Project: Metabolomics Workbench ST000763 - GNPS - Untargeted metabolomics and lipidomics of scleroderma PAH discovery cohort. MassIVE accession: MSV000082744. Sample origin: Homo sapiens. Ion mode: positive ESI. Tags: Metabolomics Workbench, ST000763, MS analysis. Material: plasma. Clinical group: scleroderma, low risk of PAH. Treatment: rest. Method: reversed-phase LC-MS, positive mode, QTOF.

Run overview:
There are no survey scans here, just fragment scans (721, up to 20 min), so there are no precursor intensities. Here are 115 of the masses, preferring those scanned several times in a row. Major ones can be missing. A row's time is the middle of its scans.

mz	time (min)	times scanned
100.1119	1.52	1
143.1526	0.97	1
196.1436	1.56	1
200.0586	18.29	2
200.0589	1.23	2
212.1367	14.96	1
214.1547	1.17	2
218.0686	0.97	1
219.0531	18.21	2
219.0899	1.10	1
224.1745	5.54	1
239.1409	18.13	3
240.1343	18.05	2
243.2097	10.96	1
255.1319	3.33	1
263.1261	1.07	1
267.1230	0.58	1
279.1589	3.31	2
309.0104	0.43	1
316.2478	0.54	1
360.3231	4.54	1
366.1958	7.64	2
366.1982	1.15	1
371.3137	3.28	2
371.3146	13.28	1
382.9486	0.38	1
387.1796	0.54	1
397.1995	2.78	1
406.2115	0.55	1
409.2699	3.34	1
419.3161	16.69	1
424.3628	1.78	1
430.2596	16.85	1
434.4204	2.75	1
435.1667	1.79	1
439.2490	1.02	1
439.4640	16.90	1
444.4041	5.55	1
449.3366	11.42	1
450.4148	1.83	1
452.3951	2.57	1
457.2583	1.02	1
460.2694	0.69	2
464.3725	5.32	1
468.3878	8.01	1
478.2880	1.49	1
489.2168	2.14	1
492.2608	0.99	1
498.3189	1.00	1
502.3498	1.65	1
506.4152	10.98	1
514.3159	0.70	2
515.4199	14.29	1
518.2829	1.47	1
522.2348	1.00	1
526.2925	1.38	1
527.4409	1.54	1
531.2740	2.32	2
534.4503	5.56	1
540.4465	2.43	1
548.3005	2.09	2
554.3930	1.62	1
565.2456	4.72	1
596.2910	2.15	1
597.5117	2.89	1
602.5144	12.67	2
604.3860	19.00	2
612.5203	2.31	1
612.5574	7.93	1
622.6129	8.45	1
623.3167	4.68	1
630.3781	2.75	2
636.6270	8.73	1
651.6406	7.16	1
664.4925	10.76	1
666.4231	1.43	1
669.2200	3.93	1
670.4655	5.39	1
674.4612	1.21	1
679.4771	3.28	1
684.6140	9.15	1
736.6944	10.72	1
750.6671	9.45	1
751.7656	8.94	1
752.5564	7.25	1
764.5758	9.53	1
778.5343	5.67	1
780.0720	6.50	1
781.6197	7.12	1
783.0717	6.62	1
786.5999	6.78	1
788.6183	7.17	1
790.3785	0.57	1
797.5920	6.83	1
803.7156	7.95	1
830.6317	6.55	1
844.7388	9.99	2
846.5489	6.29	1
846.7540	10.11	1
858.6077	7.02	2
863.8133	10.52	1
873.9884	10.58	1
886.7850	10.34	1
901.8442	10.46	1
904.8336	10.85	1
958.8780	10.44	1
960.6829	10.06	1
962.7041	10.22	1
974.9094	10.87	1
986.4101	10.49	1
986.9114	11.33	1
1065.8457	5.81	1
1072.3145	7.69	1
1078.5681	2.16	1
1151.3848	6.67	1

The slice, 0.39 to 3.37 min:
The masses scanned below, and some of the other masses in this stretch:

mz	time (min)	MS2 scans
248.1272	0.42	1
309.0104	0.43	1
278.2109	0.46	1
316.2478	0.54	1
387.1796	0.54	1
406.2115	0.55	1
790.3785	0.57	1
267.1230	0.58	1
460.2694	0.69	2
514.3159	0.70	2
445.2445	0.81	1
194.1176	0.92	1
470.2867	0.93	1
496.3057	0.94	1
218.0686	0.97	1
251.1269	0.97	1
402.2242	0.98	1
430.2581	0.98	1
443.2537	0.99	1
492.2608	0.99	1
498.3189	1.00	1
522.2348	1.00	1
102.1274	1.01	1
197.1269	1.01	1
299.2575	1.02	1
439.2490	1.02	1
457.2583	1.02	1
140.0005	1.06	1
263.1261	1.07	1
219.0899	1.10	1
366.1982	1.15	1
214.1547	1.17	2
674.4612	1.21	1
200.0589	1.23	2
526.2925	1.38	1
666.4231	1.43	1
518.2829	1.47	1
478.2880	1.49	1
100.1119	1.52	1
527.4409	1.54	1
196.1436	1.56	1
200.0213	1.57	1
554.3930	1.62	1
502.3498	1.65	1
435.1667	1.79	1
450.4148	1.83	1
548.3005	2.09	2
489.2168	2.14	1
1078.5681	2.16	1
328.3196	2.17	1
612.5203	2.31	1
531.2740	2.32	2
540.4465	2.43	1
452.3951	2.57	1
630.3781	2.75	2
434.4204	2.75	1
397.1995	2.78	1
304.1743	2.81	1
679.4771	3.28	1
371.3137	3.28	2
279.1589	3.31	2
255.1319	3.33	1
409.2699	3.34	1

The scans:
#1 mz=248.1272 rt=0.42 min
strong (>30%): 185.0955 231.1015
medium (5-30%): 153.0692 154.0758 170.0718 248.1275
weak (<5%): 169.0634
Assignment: Ion C14H18NO3+, likely [M+NH4]+ of C14H14O3; structure open. Likely class: Naphthalenes.
Peaks: 248.1275 C14H18NO3+ precursor; 231.1015 C14H15O3+ (loss of NH3); 185.0955 C13H13O+ (loss of CH5NO2); 170.0718 C12H10O+•; 153.0692 C12H9+

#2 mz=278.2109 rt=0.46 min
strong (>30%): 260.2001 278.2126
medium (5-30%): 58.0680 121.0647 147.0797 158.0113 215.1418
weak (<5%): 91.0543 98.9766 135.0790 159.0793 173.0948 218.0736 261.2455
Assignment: Tentatively Venlafaxine, COc1ccc(C(CN(C)C)C2(O)CCCCC2)cc1 (C17H27NO2, [M+H]+). Likely class: Phenol ethers.
Peaks: 278.2126 C17H28NO2+ precursor; 260.2001 C17H26NO+ (loss of H2O); 215.1418 C15H19O+; 147.0797 C10H11O+ (loss of C7H17NO); 121.0647 C8H9O+ (loss of C9H19NO)
Ranked candidates for C17H27NO2 [M+H]+: Venlafaxine, COc1ccc(C(CN(C)C)C2(O)CCCCC2)cc1: 63%; COc1cccc(C2(O)CCC(C)CC2CN(C)C)c1: 9%; other: 28%

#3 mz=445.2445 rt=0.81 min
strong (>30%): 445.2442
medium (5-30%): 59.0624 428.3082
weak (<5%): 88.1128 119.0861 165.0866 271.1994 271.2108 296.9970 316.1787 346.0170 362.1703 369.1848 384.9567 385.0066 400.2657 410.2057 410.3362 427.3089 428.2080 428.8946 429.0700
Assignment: Small ions: 119.0861 C9H11+, 88.1128 C5H14N+.

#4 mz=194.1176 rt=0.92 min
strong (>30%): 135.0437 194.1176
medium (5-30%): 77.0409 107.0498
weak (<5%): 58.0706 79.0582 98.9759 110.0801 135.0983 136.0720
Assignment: Tentatively (4-carboxyphenyl)methyl-trimethylazanium, C[N+](C)(C)Cc1ccc(C(=O)O)cc1 (C11H16NO2, [M]+). A better scan would help confirm this.
Peaks: 194.1176 C11H16NO2+ precursor; 135.0437 C8H7O2+ (loss of C3H9N); 107.0498 C7H7O+ (loss of C4H9NO)
Ranked candidates for C11H16NO2 [M]+: (4-carboxyphenyl)methyl-trimethylazanium, C[N+](C)(C)Cc1ccc(C(=O)O)cc1: 53%; (3-carboxyphenyl)methyl-trimethylazanium, C[N+](C)(C)Cc1cccc(C(=O)O)c1: 6%; other: 41%

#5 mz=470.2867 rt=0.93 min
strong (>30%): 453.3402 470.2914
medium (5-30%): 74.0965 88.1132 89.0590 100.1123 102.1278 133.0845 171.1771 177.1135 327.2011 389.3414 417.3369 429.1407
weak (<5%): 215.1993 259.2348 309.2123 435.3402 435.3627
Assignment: Small ions: 102.1278 C6H16N+, 100.1123 C6H14N+, 89.0590 C4H9O2+, 74.0965 C4H12N+.

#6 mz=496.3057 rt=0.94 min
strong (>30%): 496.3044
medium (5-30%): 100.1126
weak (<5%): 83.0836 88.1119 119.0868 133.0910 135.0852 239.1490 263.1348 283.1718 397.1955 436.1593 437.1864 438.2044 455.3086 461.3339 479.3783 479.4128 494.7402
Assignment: Tentative composition C30H42NO5+. Another ion of the same compound would help confirm this.

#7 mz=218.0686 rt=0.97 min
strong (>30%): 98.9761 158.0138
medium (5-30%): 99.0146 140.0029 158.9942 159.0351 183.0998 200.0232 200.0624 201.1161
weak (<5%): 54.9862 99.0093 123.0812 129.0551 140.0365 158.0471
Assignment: Reads as calcium adduct ion (CaC7H16NO4+).

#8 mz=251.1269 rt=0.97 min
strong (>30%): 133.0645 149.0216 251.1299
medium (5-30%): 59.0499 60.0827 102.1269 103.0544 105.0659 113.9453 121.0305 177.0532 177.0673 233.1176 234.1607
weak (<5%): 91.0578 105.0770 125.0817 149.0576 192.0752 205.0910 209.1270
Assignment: Small ions: 105.0659 C3H9N2O2+, 103.0544 C8H7+, 102.1269 C6H16N+, 59.0499 C3H7O+.

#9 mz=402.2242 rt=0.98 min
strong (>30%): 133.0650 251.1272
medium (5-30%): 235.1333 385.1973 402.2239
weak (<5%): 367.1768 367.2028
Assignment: Tentative composition C23H32NO5+.
Peaks: 402.2239 C23H32NO5+ precursor; 251.1272 C14H19O4+ (loss of C9H13NO); 235.1333 C14H19O3+ (loss of C9H13NO2); 133.0650 C9H9O+

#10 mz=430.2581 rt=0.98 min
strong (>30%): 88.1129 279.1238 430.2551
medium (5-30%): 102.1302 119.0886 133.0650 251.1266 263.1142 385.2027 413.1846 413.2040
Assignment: Ranked ion formulas (unconfirmed): C25H36NO5+ 0.69. If C25H36NO5+: fragment formulas: 385.2027 C23H29O5+, 279.1238 C15H19O5+, 251.1266 C14H19O4+, 133.0650 C9H9O+, 88.1129 C5H14N+.

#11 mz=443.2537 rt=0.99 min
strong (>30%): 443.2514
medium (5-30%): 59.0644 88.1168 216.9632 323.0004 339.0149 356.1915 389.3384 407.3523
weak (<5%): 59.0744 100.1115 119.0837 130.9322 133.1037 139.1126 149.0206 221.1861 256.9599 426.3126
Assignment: Small ions: 139.1126 C9H15O+, 100.1115 C6H14N+.

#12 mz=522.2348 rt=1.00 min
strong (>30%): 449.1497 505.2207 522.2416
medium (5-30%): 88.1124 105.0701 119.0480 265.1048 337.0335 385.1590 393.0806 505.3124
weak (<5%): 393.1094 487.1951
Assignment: Small ions: 105.0701 C8H9+, 88.1124 C5H14N+.

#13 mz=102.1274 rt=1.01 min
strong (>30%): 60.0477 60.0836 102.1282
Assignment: Tentative composition C6H16N+.

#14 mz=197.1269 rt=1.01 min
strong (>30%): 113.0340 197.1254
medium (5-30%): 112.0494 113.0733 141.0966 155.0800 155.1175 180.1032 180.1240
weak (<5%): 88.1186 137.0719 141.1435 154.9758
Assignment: Precursor loses C2H2O to 155.1175, C3H6 to 155.0800. Small ions: 113.0340 C4H5N2O2+.

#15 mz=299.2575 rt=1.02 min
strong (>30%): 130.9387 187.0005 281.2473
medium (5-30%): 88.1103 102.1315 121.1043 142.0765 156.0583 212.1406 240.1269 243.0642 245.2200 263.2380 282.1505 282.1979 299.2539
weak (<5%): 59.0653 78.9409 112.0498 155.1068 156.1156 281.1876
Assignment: Ion C18H35O3+, likely [M+H]+ of C18H34O3; structure open.

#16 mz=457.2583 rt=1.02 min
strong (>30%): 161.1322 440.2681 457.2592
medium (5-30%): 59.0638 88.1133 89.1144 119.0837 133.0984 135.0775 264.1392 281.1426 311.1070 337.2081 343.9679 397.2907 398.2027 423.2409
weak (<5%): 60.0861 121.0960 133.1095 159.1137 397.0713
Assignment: Tentative composition C27H37O6+. Another ion of the same compound would help confirm this.

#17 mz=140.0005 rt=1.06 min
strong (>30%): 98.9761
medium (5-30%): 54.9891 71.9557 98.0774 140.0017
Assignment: Likely inorganic or metal-containing ion.

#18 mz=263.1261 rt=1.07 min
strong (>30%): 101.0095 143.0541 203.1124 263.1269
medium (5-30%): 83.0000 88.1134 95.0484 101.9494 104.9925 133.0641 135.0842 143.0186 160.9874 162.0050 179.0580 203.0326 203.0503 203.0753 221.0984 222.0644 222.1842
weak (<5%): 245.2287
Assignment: Tentative composition C15H19O4+. A better scan would help confirm this.

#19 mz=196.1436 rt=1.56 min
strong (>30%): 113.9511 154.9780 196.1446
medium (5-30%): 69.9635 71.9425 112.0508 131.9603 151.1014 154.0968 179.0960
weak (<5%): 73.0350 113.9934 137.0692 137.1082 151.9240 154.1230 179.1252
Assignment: Precursor loses C3H6 to 154.0968. Small ions: 154.0968 C7H12N3O+.

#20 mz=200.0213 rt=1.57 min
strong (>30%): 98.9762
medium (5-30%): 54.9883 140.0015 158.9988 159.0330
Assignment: Reads as calcium adduct ion (CaC6H10NO4+).

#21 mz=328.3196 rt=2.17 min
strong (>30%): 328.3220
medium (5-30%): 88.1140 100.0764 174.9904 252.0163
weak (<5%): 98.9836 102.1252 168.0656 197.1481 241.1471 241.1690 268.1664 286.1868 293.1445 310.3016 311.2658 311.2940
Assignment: Tentative composition C20H42NO2+. A better scan would help confirm this.

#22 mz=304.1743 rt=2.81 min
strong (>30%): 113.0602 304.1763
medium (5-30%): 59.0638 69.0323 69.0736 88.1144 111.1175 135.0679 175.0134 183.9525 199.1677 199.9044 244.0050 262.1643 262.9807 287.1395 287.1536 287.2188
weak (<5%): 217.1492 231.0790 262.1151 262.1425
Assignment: Small ions: 113.0602 C6H9O2+, 111.1175 C8H15+.

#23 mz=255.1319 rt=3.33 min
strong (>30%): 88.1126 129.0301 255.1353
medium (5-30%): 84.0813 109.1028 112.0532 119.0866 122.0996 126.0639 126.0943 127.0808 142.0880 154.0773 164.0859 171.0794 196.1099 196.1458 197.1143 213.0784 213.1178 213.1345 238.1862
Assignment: Small ions: 88.1126 C5H14N+, 84.0813 C5H10N+. Often a marker: 84.0813 (lysine or pipecolate immonium); isomers are possible.

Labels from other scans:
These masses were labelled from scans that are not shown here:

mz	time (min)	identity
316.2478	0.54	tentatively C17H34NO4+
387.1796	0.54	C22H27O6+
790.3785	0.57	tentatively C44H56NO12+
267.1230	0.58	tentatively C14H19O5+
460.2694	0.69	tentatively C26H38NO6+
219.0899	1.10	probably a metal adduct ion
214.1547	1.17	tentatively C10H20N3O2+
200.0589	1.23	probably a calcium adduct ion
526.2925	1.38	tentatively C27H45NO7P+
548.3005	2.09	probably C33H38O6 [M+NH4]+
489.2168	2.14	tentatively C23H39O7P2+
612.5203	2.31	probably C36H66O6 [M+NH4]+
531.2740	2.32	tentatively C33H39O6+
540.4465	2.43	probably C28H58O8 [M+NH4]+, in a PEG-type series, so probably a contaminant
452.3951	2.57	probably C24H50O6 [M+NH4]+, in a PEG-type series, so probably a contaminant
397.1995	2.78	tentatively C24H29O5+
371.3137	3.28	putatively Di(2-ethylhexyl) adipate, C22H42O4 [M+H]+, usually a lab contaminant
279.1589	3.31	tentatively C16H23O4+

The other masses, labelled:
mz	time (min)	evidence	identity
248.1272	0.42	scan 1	probably C14H14O3 [M+NH4]+
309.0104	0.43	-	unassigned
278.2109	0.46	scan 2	tentatively Venlafaxine, C17H27NO2 [M+H]+
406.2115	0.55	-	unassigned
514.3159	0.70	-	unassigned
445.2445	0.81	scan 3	unassigned
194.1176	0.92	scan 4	tentatively (4-carboxyphenyl)methyl-trimethylazanium, C11H16NO2 [M]+, usually a lab contaminant
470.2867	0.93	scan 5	unassigned
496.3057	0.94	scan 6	tentatively C30H42NO5+
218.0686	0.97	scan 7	probably a calcium adduct ion
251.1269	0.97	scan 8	unassigned
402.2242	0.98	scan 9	tentatively C23H32NO5+
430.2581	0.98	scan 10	unassigned
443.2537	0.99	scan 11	unassigned
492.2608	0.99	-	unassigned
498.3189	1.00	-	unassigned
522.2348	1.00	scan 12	unassigned
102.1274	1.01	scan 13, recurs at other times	tentatively C6H16N+ (perhaps background, or a peak's tail)
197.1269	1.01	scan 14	unassigned
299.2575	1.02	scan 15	probably C18H34O3 [M+H]+
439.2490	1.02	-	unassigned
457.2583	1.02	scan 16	tentatively C27H37O6+
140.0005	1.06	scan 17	probably an inorganic or metal-containing ion
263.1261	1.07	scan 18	tentatively C15H19O4+
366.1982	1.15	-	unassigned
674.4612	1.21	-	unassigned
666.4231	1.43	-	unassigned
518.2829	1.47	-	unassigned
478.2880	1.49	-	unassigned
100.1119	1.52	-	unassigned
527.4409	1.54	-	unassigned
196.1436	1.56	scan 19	unassigned
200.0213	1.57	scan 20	probably a calcium adduct ion
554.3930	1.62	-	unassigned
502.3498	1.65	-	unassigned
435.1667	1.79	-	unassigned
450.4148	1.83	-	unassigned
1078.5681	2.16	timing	probably [2M+NH4]+ of the molecule that gives 548.3005 (C33H38O6)
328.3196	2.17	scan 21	tentatively C20H42NO2+
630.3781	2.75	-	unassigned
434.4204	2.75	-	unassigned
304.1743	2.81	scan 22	unassigned
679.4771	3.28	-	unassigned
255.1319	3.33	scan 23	unassigned
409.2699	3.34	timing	probably [M+K]+ of the molecule that gives 371.3137 (putatively Di(2-ethylhexyl) adipate), usually a lab contaminant

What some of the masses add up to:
- At 2.09 min, 2 masses probably come from one molecule, C33H38O6: 548.3005 [M+NH4]+ and 1078.5681 [2M+NH4]+.
- At 3.28 min, 2 masses probably come from one molecule, putatively Di(2-ethylhexyl) adipate (C22H42O4), usually a lab contaminant: 371.3137 [M+H]+ and 409.2699 [M+K]+.